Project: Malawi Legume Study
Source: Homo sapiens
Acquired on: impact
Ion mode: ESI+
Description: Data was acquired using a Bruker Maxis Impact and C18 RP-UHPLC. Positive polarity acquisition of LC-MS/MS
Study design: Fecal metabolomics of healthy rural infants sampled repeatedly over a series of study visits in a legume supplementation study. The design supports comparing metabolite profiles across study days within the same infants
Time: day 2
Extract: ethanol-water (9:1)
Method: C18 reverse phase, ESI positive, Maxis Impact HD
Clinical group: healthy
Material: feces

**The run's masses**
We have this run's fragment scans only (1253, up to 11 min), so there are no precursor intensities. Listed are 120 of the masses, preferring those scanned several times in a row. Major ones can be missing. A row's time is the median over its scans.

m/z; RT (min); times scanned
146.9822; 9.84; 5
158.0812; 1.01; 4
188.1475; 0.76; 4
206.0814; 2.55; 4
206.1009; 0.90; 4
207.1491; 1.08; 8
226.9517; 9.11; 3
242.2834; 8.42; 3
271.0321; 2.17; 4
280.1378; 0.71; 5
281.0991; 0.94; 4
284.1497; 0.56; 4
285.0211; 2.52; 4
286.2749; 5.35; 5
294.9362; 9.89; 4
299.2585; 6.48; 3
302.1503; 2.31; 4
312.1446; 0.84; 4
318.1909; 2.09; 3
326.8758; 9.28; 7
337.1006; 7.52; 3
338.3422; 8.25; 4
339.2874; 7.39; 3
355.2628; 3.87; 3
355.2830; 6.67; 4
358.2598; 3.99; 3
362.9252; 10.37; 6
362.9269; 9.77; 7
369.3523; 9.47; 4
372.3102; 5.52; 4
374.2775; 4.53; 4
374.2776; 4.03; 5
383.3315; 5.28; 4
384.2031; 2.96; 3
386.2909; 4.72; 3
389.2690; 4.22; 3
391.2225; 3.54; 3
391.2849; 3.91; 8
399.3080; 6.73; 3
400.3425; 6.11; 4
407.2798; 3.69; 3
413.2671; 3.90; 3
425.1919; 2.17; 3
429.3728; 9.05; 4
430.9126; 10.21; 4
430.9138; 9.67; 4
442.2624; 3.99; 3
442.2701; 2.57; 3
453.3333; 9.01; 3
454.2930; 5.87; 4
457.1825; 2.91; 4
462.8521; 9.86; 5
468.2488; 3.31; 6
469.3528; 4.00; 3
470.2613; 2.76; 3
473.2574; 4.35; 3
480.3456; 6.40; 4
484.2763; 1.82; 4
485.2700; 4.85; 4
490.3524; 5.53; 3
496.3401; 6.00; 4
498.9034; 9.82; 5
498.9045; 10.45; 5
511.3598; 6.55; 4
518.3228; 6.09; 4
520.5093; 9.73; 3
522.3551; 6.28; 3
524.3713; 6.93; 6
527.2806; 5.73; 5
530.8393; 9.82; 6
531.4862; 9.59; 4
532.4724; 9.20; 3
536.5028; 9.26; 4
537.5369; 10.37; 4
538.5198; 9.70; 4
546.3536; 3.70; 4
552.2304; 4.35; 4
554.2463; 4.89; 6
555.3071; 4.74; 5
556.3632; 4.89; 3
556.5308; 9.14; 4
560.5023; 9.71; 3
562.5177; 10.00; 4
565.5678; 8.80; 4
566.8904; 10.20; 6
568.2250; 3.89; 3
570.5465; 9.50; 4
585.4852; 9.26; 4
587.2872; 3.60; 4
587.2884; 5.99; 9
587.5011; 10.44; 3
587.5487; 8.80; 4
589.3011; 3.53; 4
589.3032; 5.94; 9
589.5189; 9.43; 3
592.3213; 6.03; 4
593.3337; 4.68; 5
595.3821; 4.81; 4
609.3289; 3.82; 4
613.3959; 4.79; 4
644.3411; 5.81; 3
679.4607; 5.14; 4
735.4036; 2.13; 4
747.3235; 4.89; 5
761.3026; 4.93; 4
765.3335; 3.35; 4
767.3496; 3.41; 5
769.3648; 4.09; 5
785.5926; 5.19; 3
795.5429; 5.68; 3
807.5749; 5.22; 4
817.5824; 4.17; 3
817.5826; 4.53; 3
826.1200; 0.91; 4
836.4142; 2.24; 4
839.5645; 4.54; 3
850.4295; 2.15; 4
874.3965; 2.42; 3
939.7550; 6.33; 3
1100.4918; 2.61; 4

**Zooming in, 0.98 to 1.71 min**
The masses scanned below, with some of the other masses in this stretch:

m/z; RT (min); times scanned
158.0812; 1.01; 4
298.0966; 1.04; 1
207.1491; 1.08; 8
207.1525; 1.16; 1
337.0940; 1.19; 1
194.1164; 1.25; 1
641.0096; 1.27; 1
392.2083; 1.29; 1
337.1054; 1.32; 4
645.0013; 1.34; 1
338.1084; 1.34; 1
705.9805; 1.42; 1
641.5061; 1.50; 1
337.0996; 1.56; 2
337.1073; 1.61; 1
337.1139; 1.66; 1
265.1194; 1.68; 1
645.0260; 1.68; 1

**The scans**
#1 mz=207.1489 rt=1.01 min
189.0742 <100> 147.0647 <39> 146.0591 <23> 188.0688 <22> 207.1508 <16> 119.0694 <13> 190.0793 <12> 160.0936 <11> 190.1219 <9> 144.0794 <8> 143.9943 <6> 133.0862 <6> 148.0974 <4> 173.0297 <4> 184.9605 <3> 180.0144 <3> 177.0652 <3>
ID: Composition C12H19N2O+; not identified further. A better scan would help confirm this. Much of the strong signal is not assigned to this ion.

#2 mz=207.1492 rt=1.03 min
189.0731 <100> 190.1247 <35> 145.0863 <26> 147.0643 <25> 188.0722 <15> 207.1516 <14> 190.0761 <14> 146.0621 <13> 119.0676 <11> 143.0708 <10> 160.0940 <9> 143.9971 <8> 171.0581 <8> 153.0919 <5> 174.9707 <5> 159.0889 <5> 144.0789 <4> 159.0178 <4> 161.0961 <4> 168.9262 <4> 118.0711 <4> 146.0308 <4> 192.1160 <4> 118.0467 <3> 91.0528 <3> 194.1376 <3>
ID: Composition C12H19N2O+; not identified further. A better scan would help confirm this. Much of the strong signal is not assigned to this ion.

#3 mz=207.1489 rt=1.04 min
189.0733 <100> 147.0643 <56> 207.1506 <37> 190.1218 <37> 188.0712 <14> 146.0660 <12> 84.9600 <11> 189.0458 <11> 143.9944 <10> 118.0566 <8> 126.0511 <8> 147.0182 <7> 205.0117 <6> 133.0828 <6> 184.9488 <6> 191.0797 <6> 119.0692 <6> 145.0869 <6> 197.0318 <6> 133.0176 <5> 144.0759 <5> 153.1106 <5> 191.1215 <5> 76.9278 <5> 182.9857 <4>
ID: Composition C12H19N2O+; not identified further. A better scan would help confirm this. Much of the strong signal is not assigned to this ion.

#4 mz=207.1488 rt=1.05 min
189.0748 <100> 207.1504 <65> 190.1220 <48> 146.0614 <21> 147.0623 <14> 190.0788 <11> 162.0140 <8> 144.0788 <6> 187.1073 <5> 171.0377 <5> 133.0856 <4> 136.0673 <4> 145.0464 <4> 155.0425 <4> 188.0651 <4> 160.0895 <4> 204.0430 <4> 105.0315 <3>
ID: Composition C12H19N2O+; not identified further. A better scan would help confirm this. Much of the strong signal is not assigned to this ion.

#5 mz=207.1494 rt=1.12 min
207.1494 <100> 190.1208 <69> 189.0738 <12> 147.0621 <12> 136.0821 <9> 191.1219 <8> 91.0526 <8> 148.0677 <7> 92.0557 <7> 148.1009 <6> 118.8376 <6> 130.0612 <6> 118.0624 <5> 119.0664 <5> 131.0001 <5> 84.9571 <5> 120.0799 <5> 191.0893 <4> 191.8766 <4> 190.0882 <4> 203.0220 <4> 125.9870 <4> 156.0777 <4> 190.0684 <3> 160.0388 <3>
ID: Likely formula C12H18N2O ([M+H]+, ion C12H19N2O+).

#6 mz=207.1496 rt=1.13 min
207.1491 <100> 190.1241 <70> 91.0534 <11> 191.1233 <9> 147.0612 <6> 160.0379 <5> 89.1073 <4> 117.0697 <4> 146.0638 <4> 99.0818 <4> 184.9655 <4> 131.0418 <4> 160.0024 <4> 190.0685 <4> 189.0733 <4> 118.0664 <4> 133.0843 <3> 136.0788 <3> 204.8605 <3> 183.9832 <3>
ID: Likely formula C12H18N2O ([M+H]+, ion C12H19N2O+). A better scan would help confirm this.
Fragment ions: 89.1073 = C4H13N2+; 91.0534 = C7H7+; 117.0697 = C9H9+; 118.0664 = C8H8N+; 190.1241 = C12H16NO+; 207.1491 = precursor

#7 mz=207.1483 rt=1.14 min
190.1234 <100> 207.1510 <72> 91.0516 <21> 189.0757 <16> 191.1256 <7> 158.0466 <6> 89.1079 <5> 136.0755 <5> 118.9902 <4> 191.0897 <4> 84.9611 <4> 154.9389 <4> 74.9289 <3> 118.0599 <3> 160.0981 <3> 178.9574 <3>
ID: Likely formula C12H18N2O ([M+H]+, ion C12H19N2O+). A better scan would help confirm this.
Fragment ions: 89.1079 = C4H13N2+; 136.0755 = C8H10NO+; 190.1234 = C12H16NO+; 207.1510 = precursor

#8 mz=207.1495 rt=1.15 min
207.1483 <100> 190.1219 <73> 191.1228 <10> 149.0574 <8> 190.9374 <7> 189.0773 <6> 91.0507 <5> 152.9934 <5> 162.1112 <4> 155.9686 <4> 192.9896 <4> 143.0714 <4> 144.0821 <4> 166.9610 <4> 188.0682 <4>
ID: Ion formula probably C12H19N2O+.
Structure candidates for C12H18N2O [M+H]+, most likely first: 0.16 1-(4-morpholin-4-ylphenyl)ethanamine, CC(N)c1ccc(N2CCOCC2)cc1; 0.06 2-(2-aminoethyl)-4-pyrrolidin-1-ylphenol, NCCc1cc(N2CCCC2)ccc1O; 0.78 none of these
Fragment ions: 144.0821 = C10H10N+; 190.1219 = C12H16NO+; 207.1483 = precursor

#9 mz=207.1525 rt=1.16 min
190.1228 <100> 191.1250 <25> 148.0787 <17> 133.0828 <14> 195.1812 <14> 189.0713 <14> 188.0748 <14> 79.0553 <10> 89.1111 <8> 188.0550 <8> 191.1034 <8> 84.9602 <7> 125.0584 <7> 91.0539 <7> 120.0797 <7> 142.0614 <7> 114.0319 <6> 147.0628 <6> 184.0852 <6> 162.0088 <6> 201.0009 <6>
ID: Neutral losses: C3H9N to 148.0787.

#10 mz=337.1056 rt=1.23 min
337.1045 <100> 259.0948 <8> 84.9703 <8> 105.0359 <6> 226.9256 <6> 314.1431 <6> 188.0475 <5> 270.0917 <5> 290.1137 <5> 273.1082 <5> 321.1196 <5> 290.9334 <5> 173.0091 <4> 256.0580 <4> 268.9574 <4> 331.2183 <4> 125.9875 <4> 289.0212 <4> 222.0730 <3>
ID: Ion formula probably C18H18NaO5+. Another ion of the same compound would help confirm this.

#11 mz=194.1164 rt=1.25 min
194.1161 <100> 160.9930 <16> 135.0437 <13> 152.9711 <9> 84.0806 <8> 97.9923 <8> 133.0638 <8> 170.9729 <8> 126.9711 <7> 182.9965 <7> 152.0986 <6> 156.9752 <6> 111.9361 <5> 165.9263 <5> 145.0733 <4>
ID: Ion formula probably C11H16NO2+. A better scan would help confirm this.

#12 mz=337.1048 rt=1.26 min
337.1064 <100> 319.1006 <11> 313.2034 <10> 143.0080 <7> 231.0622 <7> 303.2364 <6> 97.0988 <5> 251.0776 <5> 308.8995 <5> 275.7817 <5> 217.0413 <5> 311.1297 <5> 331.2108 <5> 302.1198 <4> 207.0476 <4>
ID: Ion formula probably C18H18NaO5+. Another ion of the same compound would help confirm this.

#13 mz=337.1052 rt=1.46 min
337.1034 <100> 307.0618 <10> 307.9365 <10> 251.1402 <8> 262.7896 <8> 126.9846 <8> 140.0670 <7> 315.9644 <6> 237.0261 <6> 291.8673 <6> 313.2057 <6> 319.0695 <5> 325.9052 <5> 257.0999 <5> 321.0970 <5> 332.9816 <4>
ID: Composition C18H18NaO5+; not identified further. Another ion of the same compound would help confirm this.

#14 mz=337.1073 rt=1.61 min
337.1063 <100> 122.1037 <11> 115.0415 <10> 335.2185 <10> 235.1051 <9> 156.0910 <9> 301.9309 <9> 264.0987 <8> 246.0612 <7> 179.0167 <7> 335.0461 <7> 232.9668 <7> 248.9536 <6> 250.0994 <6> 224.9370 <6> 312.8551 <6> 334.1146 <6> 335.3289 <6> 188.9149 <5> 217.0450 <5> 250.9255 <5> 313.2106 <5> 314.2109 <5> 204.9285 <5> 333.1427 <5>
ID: Ion formula probably C18H18NaO5+. Another ion of the same compound would help confirm this.

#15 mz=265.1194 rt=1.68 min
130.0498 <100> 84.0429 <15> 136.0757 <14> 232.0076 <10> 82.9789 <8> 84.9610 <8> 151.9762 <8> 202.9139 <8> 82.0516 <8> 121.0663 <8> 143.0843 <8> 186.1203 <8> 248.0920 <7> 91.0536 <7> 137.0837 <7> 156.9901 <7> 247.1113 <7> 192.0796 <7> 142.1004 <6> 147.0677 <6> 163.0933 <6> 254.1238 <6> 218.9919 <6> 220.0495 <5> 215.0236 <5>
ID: Tentatively Phenylacetylglutamine, NC(=O)CCC(NC(=O)Cc1ccccc1)C(=O)O (C13H16N2O4, [M+H]+). Class: Carboxylic acids and derivatives.
Structure candidates for C13H16N2O4 [M+H]+, most likely first: 0.58 Phenylacetylglutamine, NC(=O)CCC(NC(=O)Cc1ccccc1)C(=O)O; 0.42 none of these
Fragment ions: 91.0536 = C7H7+; 130.0498 = C5H8NO3+; 136.0757 = C8H10NO+; 248.0920 = C13H14NO4+

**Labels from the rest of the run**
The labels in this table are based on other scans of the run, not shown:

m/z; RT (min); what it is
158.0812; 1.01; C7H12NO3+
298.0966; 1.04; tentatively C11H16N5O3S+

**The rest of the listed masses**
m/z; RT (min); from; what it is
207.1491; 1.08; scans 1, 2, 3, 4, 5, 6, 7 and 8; probably C12H18N2O [M+H]+
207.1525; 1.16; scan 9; not assigned
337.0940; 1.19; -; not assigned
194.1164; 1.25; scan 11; tentatively C11H16NO2+
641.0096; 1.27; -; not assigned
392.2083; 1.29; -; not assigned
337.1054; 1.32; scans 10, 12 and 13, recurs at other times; tentatively C18H18NaO5+ (perhaps background, or a peak's tail)
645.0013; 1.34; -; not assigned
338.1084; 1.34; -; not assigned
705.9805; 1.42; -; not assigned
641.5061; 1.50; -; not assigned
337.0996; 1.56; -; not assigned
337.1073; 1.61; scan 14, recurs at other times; tentatively C18H18NaO5+ (perhaps background, or a peak's tail)
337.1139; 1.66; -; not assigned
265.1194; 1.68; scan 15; tentatively Phenylacetylglutamine, C13H16N2O4 [M+H]+
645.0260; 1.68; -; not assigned